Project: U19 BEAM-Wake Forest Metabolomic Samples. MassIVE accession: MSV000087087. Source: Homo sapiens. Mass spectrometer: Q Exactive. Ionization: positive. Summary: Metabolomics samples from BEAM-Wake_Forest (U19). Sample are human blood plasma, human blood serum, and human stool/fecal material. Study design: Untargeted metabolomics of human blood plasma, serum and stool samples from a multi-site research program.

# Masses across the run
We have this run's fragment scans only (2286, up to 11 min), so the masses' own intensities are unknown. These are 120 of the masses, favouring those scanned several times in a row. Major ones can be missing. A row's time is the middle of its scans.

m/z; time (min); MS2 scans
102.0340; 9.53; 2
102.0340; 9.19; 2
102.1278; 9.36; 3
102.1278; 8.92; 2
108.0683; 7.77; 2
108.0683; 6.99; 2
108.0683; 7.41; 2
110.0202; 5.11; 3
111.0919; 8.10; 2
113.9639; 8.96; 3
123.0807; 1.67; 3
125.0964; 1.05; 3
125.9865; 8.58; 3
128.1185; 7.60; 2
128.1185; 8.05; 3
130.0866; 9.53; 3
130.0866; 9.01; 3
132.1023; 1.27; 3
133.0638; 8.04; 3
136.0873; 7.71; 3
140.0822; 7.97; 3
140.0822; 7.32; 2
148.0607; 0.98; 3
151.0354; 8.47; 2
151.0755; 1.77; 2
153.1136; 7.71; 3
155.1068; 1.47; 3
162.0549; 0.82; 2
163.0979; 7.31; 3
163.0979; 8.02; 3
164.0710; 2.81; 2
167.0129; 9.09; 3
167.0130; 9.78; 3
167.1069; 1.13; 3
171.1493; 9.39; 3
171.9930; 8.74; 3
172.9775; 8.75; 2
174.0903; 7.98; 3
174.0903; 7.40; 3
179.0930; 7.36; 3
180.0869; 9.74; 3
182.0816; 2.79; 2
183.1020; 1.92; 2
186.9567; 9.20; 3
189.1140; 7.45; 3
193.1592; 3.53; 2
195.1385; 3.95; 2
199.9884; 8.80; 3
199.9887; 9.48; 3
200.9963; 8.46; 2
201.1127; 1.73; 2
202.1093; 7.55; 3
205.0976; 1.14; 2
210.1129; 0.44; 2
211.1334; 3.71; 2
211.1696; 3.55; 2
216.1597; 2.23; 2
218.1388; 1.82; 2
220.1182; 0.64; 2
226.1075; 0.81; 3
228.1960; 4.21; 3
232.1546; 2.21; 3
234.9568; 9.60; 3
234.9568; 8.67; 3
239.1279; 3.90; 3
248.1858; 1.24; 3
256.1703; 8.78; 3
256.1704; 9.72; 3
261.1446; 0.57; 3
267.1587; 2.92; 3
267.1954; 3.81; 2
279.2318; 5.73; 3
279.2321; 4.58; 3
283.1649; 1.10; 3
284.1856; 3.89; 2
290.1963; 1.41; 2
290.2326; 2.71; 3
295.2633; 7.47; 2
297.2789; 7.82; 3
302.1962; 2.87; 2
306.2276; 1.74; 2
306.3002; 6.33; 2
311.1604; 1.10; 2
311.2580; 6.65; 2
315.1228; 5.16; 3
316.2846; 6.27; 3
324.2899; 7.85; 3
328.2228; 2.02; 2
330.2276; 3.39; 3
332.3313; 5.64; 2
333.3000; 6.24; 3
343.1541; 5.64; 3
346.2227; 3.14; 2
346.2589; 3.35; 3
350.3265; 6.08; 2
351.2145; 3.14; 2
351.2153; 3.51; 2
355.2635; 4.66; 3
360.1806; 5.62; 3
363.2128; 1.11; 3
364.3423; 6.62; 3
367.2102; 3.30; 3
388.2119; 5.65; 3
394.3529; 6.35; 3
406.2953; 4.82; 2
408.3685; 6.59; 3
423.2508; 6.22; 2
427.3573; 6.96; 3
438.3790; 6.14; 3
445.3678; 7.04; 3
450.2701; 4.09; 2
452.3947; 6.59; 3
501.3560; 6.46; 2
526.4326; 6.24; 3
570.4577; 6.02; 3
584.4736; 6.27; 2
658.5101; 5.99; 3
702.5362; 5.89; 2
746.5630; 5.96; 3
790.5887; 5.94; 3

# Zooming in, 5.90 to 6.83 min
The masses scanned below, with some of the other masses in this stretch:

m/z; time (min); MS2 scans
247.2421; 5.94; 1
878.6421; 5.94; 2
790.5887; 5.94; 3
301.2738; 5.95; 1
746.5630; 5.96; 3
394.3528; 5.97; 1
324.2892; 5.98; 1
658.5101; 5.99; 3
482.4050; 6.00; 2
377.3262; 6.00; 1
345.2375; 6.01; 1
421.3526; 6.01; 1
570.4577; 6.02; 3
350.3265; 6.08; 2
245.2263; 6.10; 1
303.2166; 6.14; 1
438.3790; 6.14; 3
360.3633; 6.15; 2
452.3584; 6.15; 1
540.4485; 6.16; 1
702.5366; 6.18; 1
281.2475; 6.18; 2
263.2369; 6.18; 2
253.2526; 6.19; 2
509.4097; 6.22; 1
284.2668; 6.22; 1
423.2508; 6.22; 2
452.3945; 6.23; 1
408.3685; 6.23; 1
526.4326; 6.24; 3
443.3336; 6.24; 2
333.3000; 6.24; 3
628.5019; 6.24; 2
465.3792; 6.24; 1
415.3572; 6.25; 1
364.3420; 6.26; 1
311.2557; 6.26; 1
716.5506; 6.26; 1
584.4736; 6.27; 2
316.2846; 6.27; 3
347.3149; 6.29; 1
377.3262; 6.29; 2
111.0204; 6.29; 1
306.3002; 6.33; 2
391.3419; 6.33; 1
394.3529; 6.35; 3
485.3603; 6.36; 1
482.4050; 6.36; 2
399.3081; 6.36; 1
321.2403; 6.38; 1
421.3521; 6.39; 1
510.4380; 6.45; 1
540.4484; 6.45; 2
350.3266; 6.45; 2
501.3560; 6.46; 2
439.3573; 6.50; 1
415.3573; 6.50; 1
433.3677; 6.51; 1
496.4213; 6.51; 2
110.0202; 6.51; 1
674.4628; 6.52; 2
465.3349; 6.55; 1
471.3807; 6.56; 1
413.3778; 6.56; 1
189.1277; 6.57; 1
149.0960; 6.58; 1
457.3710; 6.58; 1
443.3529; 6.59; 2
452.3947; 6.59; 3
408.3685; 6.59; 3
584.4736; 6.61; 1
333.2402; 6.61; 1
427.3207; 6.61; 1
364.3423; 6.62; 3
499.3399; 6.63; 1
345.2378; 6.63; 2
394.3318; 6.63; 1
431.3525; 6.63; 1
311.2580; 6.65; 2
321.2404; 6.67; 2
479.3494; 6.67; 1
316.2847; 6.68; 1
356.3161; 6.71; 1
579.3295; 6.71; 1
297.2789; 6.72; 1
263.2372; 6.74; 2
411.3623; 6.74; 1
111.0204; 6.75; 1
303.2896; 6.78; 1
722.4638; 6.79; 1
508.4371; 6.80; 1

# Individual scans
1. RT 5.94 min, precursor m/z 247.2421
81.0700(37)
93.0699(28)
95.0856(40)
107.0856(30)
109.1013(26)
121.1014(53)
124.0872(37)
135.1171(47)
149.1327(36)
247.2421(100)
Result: The ion is C18H31+.
Peaks:
81.0700 C6H9+
93.0699 C7H9+
95.0856 C7H11+
107.0856 C8H11+
109.1013 C8H13+
135.1171 C10H15+
149.1327 C11H17+
247.2421 precursor

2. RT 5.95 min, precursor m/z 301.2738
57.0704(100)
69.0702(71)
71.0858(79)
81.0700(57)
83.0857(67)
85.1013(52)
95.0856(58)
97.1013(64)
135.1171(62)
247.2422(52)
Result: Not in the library, but it fragments like 16-hydroxypalmitic acid (O=C(O)CCCCCCCCCCCCCCCO) offset by +28.0313 = +C2H4. 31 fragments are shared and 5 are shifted. So [M+H]+ of C18H36O3. Likely change: C2H4 more (chain two carbons longer, or two methyls).
Peaks:
57.0704 C4H9+
69.0702 C5H9+
71.0858 C5H11+
81.0700 C6H9+
83.0857 C6H11+
85.1013 C6H13+
95.0856 C7H11+
97.1013 C7H13+
135.1171 C10H15+
247.2422 C18H31+

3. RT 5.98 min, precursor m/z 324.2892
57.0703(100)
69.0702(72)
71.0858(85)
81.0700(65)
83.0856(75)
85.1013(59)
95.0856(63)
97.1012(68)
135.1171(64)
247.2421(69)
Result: The ion is C20H38NO2+.
Peaks:
57.0703 C4H9+
69.0702 C5H9+
71.0858 C5H11+
81.0700 C6H9+
83.0856 C6H11+
85.1013 C6H13+
95.0856 C7H11+
97.1012 C7H13+
135.1171 C10H15+
247.2421 C18H31+

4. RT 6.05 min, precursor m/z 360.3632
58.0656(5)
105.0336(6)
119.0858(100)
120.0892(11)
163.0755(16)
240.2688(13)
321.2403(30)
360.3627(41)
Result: Ion C25H46N+, likely [M]+ of C25H46N; structure open. Class: Benzene and substituted derivatives.
Ranked candidates for C25H46N [M]+:
0.47 (4-ethylphenyl)methyl-dimethyl-tetradecylazanium, CCCCCCCCCCCCCC[N+](C)(C)Cc1ccc(CC)cc1
0.53 something else
Peaks:
58.0656 C3H8N+
119.0858 C9H11+
240.2688 C16H34N+
360.3627 precursor

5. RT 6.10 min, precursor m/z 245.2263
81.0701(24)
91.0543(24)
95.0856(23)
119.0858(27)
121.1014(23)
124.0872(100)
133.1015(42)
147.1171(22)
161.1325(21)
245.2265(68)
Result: The ion is C18H29+.
Ranked candidates for C18H30O [M+H-H2O]+:
0.05 octadeca-7,9,12,15-tetraen-6-ol, CCC=CCC=CCC=CC=CC(O)CCCCC
0.95 something else
Peaks:
81.0701 C6H9+
91.0543 C7H7+
95.0856 C7H11+
119.0858 C9H11+
133.1015 C10H13+
147.1171 C11H15+
161.1325 C12H17+
245.2265 precursor

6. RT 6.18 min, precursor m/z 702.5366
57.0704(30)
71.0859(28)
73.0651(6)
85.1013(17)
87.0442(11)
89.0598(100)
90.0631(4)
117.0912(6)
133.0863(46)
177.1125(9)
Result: Ion C35H76NO12+, likely [M+NH4]+ of C35H72O12; structure open.
Peaks:
57.0704 C4H9+
71.0859 C5H11+
73.0651 C4H9O+
85.1013 C6H13+
87.0442 C4H7O2+
89.0598 C4H9O2+
117.0912 C6H13O2+
133.0863 C6H13O3+
177.1125 C8H17O4+

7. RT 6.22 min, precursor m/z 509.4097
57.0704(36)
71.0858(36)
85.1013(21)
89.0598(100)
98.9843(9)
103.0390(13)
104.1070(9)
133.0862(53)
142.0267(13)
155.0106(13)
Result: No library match. No confident formula. By mass alone: 133.0862 C6H13O3+, 104.1070 C5H14NO+, 103.0390 C4H7O3+, 89.0598 C4H9O2+, 85.1013 C6H13+, 71.0858 C5H11+, 57.0704 C4H9+.

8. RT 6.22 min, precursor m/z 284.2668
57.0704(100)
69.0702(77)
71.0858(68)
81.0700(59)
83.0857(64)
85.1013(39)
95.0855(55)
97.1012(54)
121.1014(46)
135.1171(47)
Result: Ion C18H35O2+, likely [M+H]+ of C18H34O2; structure open. The selected precursor is its M+1 isotope peak.

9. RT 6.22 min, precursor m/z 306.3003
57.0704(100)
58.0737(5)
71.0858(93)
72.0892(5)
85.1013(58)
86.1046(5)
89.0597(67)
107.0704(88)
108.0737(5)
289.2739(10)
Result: Ion C17H40NO3+, likely [M+NH4]+ of C17H36O3; structure open. Class: Organooxygen compounds.
Ranked candidates for C17H36O3 [M+NH4]+:
0.17 2-(2-tridecoxyethoxy)ethanol, CCCCCCCCCCCCCOCCOCCO
0.83 something else
Peaks:
57.0704 C4H9+
71.0858 C5H11+
85.1013 C6H13+
107.0704 C4H11O3+
289.2739 C17H37O3+

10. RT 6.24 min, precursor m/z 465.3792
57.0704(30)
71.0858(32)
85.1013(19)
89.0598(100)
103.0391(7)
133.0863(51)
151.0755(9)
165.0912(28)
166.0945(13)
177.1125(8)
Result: Ion C25H53O7+, likely [M+H]+ of C25H52O7; structure open. Class: Organooxygen compounds.
Peaks:
57.0704 C4H9+
71.0858 C5H11+
85.1013 C6H13+
103.0391 C4H7O3+
151.0755 C9H11O2+
165.0912 C10H13O2+

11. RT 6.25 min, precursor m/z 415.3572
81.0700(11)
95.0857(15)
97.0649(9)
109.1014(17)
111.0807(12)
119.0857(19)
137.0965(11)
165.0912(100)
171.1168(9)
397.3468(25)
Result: The ion is C28H47O2+.
Peaks:
81.0700 C6H9+
95.0857 C7H11+
97.0649 C6H9O+
109.1014 C8H13+
111.0807 C7H11O+
119.0857 C9H11+
137.0965 C9H13O+
165.0912 C10H13O2+
171.1168 C13H15+
397.3468 C28H45O+

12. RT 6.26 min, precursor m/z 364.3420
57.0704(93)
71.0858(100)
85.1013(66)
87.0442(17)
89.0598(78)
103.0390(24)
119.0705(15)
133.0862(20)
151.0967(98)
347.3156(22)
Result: Ion C20H46NO4+, likely [M+NH4]+ of C20H42O4; structure open.
Ranked candidates for C20H42O4 [M+NH4]+:
0.44 2-[2-(2-tetradecoxyethoxy)ethoxy]ethanol, CCCCCCCCCCCCCCOCCOCCOCCO
0.56 something else
Peaks:
57.0704 C4H9+
71.0858 C5H11+
85.1013 C6H13+
87.0442 C4H7O2+
103.0390 C4H7O3+
119.0705 C5H11O3+
151.0967 C6H15O4+
347.3156 C20H43O4+

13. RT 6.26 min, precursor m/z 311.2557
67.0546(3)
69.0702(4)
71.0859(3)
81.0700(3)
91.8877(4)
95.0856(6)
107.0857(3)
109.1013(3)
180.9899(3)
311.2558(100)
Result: Comes out with scan 9, and the two masses fit one molecule, C17H36O3, as [M+NH4]+ there and [M+Na]+ here. The ion is then C17H36NaO3+.
Peaks:
67.0546 C5H7+
69.0702 C5H9+
71.0859 C5H11+
81.0700 C6H9+
95.0856 C7H11+
107.0857 C8H11+
109.1013 C8H13+
311.2558 precursor

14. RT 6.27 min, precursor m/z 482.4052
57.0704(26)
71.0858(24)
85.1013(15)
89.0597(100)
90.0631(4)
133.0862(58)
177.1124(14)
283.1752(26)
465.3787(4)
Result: Ion C25H56NO7+, likely [M+NH4]+ of C25H52O7; structure open. Class: Organooxygen compounds.
Peaks:
57.0704 C4H9+
71.0858 C5H11+
85.1013 C6H13+
283.1752 C12H27O7+
465.3787 C25H53O7+

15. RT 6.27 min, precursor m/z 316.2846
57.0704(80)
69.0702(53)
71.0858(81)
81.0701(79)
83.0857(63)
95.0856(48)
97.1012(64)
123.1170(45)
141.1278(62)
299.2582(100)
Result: The ion is C18H38NO3+.
Peaks:
57.0704 C4H9+
69.0702 C5H9+
71.0858 C5H11+
81.0701 C6H9+
83.0857 C6H11+
95.0856 C7H11+
97.1012 C7H13+
123.1170 C9H15+
141.1278 C9H17O+
299.2582 C18H35O3+

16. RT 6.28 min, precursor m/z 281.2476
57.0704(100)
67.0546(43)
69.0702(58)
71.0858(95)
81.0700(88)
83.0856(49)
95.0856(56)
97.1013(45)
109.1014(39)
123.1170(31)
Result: The ion is C18H33O2+. Class: Fatty Acyls.
Peaks:
57.0704 C4H9+
67.0546 C5H7+
69.0702 C5H9+
71.0858 C5H11+
81.0700 C6H9+
83.0856 C6H11+
95.0856 C7H11+
97.1013 C7H13+
109.1014 C8H13+
123.1170 C9H15+

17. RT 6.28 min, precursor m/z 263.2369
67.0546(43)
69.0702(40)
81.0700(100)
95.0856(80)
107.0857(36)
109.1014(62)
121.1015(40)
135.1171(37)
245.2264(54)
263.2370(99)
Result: The ion is C18H31O+. Class: Fatty Acyls.
Peaks:
67.0546 C5H7+
69.0702 C5H9+
81.0700 C6H9+
95.0856 C7H11+
107.0857 C8H11+
109.1014 C8H13+
135.1171 C10H15+
245.2264 C18H29+
263.2370 precursor

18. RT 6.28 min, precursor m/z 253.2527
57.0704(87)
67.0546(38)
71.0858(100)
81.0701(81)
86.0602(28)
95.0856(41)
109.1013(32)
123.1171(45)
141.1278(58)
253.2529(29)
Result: The ion is C17H33O+. Class: Fatty Acyls.
Peaks:
57.0704 C4H9+
67.0546 C5H7+
71.0858 C5H11+
81.0701 C6H9+
95.0856 C7H11+
109.1013 C8H13+
123.1171 C9H15+
141.1278 C9H17O+
253.2529 precursor

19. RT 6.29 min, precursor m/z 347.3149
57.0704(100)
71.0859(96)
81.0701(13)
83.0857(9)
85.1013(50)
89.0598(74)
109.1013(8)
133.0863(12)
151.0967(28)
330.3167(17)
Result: Appears at about the same time as scan 12, and together they fit one molecule, C20H42O4, as [M+NH4]+ there and [M+H]+ here. Tentatively 2-[2-(2-tetradecoxyethoxy)ethoxy]ethanol, CCCCCCCCCCCCCCOCCOCCOCCO or a related isomer (C20H42O4, [M+H]+). Class: Organooxygen compounds.
Peaks:
57.0704 C4H9+
71.0859 C5H11+
81.0701 C6H9+
83.0857 C6H11+
85.1013 C6H13+
109.1013 C8H13+
151.0967 C6H15O4+

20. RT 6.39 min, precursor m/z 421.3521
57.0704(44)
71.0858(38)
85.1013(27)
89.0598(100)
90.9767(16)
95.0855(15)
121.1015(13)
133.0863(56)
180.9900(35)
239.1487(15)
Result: Ion C23H49O6+, likely [M+H]+ of C23H48O6; structure open. Class: Organooxygen compounds.
Peaks:
57.0704 C4H9+
71.0858 C5H11+
85.1013 C6H13+
95.0855 C7H11+
239.1487 C10H23O6+

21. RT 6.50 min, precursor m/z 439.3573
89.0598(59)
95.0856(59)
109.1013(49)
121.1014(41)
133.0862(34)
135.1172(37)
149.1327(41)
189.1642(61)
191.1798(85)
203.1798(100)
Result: The ion is C30H47O2+.
Peaks:
95.0856 C7H11+
109.1013 C8H13+
135.1172 C10H15+
149.1327 C11H17+
189.1642 C14H21+
191.1798 C14H23+
203.1798 C15H23+

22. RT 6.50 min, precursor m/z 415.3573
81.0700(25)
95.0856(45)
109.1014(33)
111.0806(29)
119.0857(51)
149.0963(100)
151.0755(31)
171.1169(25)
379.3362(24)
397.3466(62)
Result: The ion is C28H47O2+.
Peaks:
81.0700 C6H9+
95.0856 C7H11+
109.1014 C8H13+
111.0806 C7H11O+
119.0857 C9H11+
149.0963 C10H13O+
151.0755 C9H11O2+
171.1169 C13H15+
379.3362 C28H43+
397.3466 C28H45O+

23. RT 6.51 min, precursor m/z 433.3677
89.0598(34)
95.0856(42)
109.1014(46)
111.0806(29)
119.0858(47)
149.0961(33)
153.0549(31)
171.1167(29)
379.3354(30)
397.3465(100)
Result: Ion C28H49O3+, likely [M+H]+ of C28H48O3; structure open. Class: Steroids and steroid derivatives.
Peaks:
95.0856 C7H11+
109.1014 C8H13+
111.0806 C7H11O+
119.0858 C9H11+
149.0961 C10H13O+
153.0549 C8H9O3+
171.1167 C13H15+
379.3354 C28H43+
397.3465 C28H45O+

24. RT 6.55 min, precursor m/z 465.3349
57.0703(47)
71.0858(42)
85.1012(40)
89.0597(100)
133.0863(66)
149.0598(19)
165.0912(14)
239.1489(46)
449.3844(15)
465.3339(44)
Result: The ion is C29H46NaO3+. Another ion of the same compound would help confirm this.
Peaks:
57.0703 C4H9+
71.0858 C5H11+
85.1012 C6H13+
149.0598 C9H9O2+
165.0912 C10H13O2+
465.3339 precursor

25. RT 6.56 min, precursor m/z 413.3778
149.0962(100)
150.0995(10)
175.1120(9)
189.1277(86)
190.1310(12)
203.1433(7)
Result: The ion is C29H49O+. Class: Prenol lipids.
Peaks:
149.0962 C10H13O+
175.1120 C12H15O+
189.1277 C13H17O+
203.1433 C14H19O+

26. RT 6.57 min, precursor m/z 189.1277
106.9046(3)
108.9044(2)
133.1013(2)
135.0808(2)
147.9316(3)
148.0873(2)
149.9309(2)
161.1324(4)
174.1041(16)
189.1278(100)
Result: The ion is C13H17O+.
Peaks:
133.1013 C10H13+
135.0808 C9H11O+
161.1324 C12H17+
174.1041 C12H14O+•
189.1278 precursor

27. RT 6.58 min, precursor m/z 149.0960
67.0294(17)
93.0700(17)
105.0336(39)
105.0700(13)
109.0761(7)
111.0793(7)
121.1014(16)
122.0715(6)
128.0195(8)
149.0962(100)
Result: Best ion formula, uncertain: C10H13O+.
Ranked candidates for C10H12O [M+H]+:
0.15 Mesitaldehyde, Cc1cc(C)c(C=O)c(C)c1
0.03 2,4,5-trimethylbenzaldehyde, Cc1cc(C)c(C=O)cc1C
0.82 something else
Peaks:
93.0700 C7H9+
105.0336 C7H5O+
105.0700 C8H9+
149.0962 precursor

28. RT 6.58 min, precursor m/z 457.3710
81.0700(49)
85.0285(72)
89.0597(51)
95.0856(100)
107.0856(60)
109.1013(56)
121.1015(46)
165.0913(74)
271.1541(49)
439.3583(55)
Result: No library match. No confident formula. By mass alone: 165.0913 C10H13O2+, 109.1013 C8H13+, 107.0856 C8H11+, 95.0856 C7H11+, 89.0597 C4H9O2+, 85.0285 C4H5O2+, 81.0700 C6H9+.

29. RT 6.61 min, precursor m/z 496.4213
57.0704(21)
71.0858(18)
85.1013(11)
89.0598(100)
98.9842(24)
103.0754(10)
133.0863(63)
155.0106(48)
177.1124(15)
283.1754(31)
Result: Tentatively 3,6,9,12,15,18-Hexaoxadotriacontan-1-ol, CCCCCCCCCCCCCCOCCOCCOCCOCCOCCOCCO or a related isomer (C26H54O7, [M+NH4]+). Class: Organooxygen compounds.
Peaks:
57.0704 C4H9+
71.0858 C5H11+
85.1013 C6H13+
103.0754 C5H11O2+
283.1754 C12H27O7+

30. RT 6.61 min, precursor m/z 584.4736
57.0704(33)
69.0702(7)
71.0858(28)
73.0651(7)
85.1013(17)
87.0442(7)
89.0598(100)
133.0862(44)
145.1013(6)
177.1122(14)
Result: Tentatively CCCCCCCCCCCCCCOCCOCCOCCOCCOCCOCCOCCOCCO or a related isomer (C30H62O9, [M+NH4]+). Class: Organooxygen compounds.
Peaks:
57.0704 C4H9+
69.0702 C5H9+
71.0858 C5H11+
73.0651 C4H9O+
85.1013 C6H13+
87.0442 C4H7O2+
89.0598 C4H9O2+
133.0862 C6H13O3+
145.1013 C11H13+
177.1122 C8H17O4+

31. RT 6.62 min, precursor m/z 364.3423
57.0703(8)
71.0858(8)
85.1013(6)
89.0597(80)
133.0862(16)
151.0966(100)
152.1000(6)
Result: Tentatively 2-[2-(2-tetradecoxyethoxy)ethoxy]ethanol, CCCCCCCCCCCCCCOCCOCCOCCO or a related isomer (C20H42O4, [M+NH4]+). Class: Organooxygen compounds.
Peaks:
57.0703 C4H9+
71.0858 C5H11+
85.1013 C6H13+
151.0966 C6H15O4+

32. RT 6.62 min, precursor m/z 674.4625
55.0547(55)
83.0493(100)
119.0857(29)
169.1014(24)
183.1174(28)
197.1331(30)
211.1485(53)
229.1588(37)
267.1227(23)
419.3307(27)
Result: Ion C39H64NO8+, likely [M+NH4]+ of C39H60O8; structure open.
Ranked candidates for C39H60O8 [M+NH4]+:
0.06 CC=CC(=O)OCC12C(O)CC3(C)C(=CCC4C5(C)CCC(O)C(C)(COC(=O)C(C)=CC)C5CCC43C)C1CC(C)(C)C(O)C2O
0.05 CC=C(C)C(=O)OC1C(O)C(C)(C)CC2C3=CCC4C5(C)CCC(O)C(C)(C)C5CCC4(C)C3(C)CC(OC(C)=O)C21COC(C)=O
0.05 CC=C(C)C(=O)OC1C(OC(C)=O)C2(CO)C(OC(C)=O)CC3(C)C(=CCC4C5(C)CCC(O)C(C)(C)C5CCC43C)C2CC1(C)C (in silico)
0.03 CC=C(C)C(=O)OC1C(OC(=O)C(C)=CC)C2(CO)C(CC1(C)C)C1=CCC3C4(C)CCC(O)C(C)C4CCC3(C)C1(C)C(O)C2O
0.81 something else
Peaks:
55.0547 C4H7+
83.0493 C5H7O+
119.0857 C9H11+
169.1014 C13H13+
183.1174 C14H15+
197.1331 C15H17+
211.1485 C16H19+
229.1588 C16H21O+
267.1227 C14H19O5+
419.3307 C30H43O+

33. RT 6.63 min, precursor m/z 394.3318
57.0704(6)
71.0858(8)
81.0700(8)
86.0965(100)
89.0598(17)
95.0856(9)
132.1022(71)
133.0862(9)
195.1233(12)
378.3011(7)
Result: Tentative: FA 18:2 amide of leucine (C24H43NO3, [M+H]+). The chain is known only by its carbons and double bonds. Compound class: N-acyl amide.
Peaks:
57.0704 C4H9+
71.0858 C5H11+
81.0700 C6H9+
86.0965 C5H12N+
95.0856 C7H11+
132.1022 C6H14NO2+

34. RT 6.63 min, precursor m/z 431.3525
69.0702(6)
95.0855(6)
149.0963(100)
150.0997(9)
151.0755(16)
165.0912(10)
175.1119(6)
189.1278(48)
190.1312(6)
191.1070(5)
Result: The ion is C28H47O3+.
Peaks:
69.0702 C5H9+
95.0855 C7H11+
149.0963 C10H13O+
151.0755 C9H11O2+
165.0912 C10H13O2+
175.1119 C12H15O+
189.1278 C13H17O+
191.1070 C12H15O2+

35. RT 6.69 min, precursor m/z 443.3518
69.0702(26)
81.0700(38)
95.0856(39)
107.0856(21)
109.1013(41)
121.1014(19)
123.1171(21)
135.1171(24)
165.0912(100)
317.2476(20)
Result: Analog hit: 24(S)-hydroxycholesterol | CC(C)C(O)CCC(C)C1CCC2C3CC=C4CC(O)CCC4(C)C3CCC12C | [M+H-H2O]+ | delta +58.0055 | +C2H2O2. (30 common, 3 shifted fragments) That gives C29H47O3+. Treat the relationship as a lead only.
Peaks:
69.0702 C5H9+
81.0700 C6H9+
95.0856 C7H11+
107.0856 C8H11+
109.1013 C8H13+
123.1171 C9H15+
135.1171 C10H15+
165.0912 C10H13O2+

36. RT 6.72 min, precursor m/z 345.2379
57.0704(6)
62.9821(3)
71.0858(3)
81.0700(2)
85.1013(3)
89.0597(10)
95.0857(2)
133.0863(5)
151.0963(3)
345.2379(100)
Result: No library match. Ranked ion formulas (unconfirmed): C17H33N2O5+ 0.21. By mass alone: 133.0863 C6H13O3+, 95.0857 C7H11+, 89.0597 C4H9O2+, 85.1013 C6H13+, 81.0700 C6H9+, 71.0858 C5H11+, 57.0704 C4H9+.

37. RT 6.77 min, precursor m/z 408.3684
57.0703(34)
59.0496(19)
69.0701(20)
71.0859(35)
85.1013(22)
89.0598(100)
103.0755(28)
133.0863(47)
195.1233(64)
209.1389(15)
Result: Tentatively 2-[2-[2-(2-tetradecoxyethoxy)ethoxy]ethoxy]ethanol, CCCCCCCCCCCCCCOCCOCCOCCOCCO or a related isomer (C22H46O5, [M+NH4]+). Class: Organooxygen compounds.
Peaks:
57.0703 C4H9+
59.0496 C3H7O+
69.0701 C5H9+
71.0859 C5H11+
85.1013 C6H13+
103.0755 C5H11O2+
195.1233 C8H19O5+
209.1389 C9H21O5+

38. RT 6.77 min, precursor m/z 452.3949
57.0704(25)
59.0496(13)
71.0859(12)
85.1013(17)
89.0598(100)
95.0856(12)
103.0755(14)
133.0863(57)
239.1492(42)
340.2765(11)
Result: Ion C24H54NO6+, likely [M+NH4]+ of C24H50O6; structure open. Class: Organooxygen compounds. This scan alone may not settle the call.
Ranked candidates for C24H50O6 [M+NH4]+:
0.49 CCCCCCCCCCCCCCOCCOCCOCCOCCOCCO
0.51 something else
Peaks:
57.0704 C4H9+
59.0496 C3H7O+
71.0859 C5H11+
85.1013 C6H13+
95.0856 C7H11+
103.0755 C5H11O2+
239.1492 C10H23O6+

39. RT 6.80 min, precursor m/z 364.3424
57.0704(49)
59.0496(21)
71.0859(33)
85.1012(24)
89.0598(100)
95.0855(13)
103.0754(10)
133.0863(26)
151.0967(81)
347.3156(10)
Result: Tentatively 2-[2-(2-tetradecoxyethoxy)ethoxy]ethanol, CCCCCCCCCCCCCCOCCOCCOCCO or a related isomer (C20H42O4, [M+NH4]+). Class: Organooxygen compounds.
Peaks:
57.0704 C4H9+
59.0496 C3H7O+
71.0859 C5H11+
85.1012 C6H13+
95.0855 C7H11+
103.0754 C5H11O2+
151.0967 C6H15O4+
347.3156 C20H43O4+

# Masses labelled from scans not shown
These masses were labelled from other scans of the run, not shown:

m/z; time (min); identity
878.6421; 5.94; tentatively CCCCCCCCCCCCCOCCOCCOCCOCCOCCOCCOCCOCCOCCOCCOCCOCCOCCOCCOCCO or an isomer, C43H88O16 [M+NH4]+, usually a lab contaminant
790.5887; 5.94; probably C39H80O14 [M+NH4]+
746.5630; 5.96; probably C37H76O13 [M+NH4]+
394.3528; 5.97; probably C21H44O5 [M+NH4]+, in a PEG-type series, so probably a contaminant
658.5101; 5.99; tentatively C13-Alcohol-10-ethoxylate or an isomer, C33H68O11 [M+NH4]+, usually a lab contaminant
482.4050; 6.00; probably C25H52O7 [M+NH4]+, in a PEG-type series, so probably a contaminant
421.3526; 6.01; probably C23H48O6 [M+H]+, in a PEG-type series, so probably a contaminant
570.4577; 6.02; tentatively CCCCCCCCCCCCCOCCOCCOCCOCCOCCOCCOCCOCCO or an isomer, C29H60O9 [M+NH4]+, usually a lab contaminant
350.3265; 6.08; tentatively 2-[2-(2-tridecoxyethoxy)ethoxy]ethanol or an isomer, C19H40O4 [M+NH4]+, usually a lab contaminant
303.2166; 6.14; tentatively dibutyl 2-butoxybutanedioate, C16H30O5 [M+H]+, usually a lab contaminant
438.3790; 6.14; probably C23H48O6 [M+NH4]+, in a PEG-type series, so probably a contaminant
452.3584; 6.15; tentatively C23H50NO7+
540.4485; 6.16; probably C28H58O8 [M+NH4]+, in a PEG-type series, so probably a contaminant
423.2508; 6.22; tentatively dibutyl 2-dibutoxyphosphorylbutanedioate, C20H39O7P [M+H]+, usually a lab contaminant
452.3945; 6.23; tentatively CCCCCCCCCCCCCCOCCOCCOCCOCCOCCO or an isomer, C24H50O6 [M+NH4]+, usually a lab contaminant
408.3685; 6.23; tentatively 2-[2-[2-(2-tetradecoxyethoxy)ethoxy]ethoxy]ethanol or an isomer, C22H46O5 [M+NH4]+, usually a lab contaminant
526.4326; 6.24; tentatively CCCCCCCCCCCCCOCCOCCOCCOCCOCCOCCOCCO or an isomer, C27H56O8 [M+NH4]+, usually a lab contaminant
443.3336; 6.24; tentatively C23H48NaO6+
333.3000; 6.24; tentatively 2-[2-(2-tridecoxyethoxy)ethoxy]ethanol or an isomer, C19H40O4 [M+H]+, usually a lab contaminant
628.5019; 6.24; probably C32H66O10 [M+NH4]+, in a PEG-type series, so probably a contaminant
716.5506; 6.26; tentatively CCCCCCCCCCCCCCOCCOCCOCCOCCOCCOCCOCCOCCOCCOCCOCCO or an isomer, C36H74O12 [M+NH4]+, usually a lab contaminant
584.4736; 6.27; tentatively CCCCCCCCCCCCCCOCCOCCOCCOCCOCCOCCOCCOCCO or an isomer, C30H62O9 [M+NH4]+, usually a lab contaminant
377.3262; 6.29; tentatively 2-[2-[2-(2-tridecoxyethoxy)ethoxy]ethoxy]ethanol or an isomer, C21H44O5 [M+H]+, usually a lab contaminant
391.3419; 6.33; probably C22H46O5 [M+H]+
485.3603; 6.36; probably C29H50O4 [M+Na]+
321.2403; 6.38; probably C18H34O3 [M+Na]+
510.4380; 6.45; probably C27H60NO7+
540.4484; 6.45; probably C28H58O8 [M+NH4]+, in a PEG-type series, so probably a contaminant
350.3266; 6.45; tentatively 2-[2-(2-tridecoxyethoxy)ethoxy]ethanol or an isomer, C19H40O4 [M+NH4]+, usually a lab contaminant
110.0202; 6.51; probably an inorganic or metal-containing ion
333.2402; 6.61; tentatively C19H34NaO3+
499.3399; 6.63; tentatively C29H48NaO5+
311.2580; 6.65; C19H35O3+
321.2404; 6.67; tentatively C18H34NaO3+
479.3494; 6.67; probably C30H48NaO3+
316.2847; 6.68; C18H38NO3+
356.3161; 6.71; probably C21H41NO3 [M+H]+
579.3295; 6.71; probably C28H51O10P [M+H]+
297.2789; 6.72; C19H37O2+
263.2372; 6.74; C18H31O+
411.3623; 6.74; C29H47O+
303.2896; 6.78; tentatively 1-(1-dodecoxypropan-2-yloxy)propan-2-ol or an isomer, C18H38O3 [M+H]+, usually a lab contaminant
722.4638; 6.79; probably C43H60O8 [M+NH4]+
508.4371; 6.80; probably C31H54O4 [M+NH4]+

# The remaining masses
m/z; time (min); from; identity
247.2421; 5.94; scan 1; C18H31+
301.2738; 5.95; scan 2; probably C18H36O3 [M+H]+
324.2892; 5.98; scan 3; C20H38NO2+
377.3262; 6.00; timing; probably [M+H]+ of the molecule that gives 394.3528 (C21H44O5), in a PEG-type series, so probably a contaminant
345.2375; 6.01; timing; probably [M+2Na-H]+ of the molecule that gives 301.2738 (C18H36O3)
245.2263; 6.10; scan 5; C18H29+
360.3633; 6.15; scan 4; probably C25H46N [M]+
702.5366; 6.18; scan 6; probably C35H72O12 [M+NH4]+
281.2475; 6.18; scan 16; C18H33O2+
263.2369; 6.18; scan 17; C18H31O+
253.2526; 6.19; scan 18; C17H33O+
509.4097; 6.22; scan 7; not assigned
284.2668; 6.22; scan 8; perhaps an isotope peak of C18H35O2+
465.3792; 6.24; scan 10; probably C25H52O7 [M+H]+, in a PEG-type series, so probably a contaminant
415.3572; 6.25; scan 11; C28H47O2+
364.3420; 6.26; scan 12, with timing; probably [M+NH4]+ of the molecule that gives 347.3149 (tentatively 2-[2-(2-tetradecoxyethoxy)ethoxy]ethanol or an isomer), usually a lab contaminant
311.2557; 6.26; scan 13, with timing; probably [M+Na]+ of the molecule that gives 306.3002 (C17H36O3), in a PEG-type series, so probably a contaminant
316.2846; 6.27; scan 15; C18H38NO3+
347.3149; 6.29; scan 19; tentatively 2-[2-(2-tetradecoxyethoxy)ethoxy]ethanol or an isomer, C20H42O4 [M+H]+, usually a lab contaminant
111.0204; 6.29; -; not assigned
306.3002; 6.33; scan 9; probably C17H36O3 [M+NH4]+, in a PEG-type series, so probably a contaminant
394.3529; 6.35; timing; probably [M+NH4]+ of the molecule that gives 377.3262 (C21H44O5), usually a lab contaminant
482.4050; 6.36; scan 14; probably C25H52O7 [M+NH4]+, in a PEG-type series, so probably a contaminant
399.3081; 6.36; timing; probably [M+Na]+ of the molecule that gives 377.3262 (C21H44O5), usually a lab contaminant
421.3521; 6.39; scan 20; probably C23H48O6 [M+H]+, in a PEG-type series, so probably a contaminant
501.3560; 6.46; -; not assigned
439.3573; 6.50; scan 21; C30H47O2+
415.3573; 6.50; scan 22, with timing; probably [M+H-H2O]+ of the molecule that gives 433.3677 (C28H48O3)
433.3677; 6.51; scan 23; probably C28H48O3 [M+H]+
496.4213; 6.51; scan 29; tentatively 3,6,9,12,15,18-Hexaoxadotriacontan-1-ol or an isomer, C26H54O7 [M+NH4]+, usually a lab contaminant
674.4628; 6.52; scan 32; probably C39H60O8 [M+NH4]+
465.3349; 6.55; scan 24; probably C29H46NaO3+
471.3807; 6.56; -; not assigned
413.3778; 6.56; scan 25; C29H49O+
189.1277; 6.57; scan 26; C13H17O+
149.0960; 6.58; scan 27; tentatively C10H13O+
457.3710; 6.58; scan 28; not assigned
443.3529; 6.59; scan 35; C29H47O3+
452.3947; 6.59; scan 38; probably C24H50O6 [M+NH4]+, in a PEG-type series, so probably a contaminant
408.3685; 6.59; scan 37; tentatively 2-[2-[2-(2-tetradecoxyethoxy)ethoxy]ethoxy]ethanol or an isomer, C22H46O5 [M+NH4]+, usually a lab contaminant
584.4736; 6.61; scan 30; tentatively CCCCCCCCCCCCCCOCCOCCOCCOCCOCCOCCOCCOCCO or an isomer, C30H62O9 [M+NH4]+, usually a lab contaminant
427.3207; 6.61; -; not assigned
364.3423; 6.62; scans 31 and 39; tentatively 2-[2-(2-tetradecoxyethoxy)ethoxy]ethanol or an isomer, C20H42O4 [M+NH4]+, usually a lab contaminant
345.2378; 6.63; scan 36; not assigned
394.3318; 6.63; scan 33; tentatively FA 18:2 amide of leucine or an isomer, C24H43NO3 [M+H]+
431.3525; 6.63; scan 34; C28H47O3+
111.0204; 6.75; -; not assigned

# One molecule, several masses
- At 5.95 min, 2 masses probably come from one molecule, C18H36O3: 301.2738 [M+H]+ and 345.2375 [M+2Na-H]+.
- At 5.97 min, 2 masses probably come from one molecule, C21H44O5, in a PEG-type series, so probably a contaminant: 394.3528 [M+NH4]+ and 377.3262 [M+H]+.
- At 6.29 min, 2 masses probably come from one molecule, tentatively 2-[2-(2-tetradecoxyethoxy)ethoxy]ethanol or an isomer (C20H42O4), usually a lab contaminant: 347.3149 [M+H]+ and 364.3420 [M+NH4]+.
- At 6.29 min, 3 masses probably come from one molecule, tentatively 2-[2-[2-(2-tridecoxyethoxy)ethoxy]ethoxy]ethanol or an isomer (C21H44O5), usually a lab contaminant: 377.3262 [M+H]+, 399.3081 [M+Na]+ and 394.3529 [M+NH4]+.
- At 6.33 min, 2 masses probably come from one molecule, C17H36O3, in a PEG-type series, so probably a contaminant: 306.3002 [M+NH4]+ and 311.2557 [M+Na]+.
- At 6.51 min, 2 masses probably come from one molecule, C28H48O3: 433.3677 [M+H]+ and 415.3573 [M+H-H2O]+.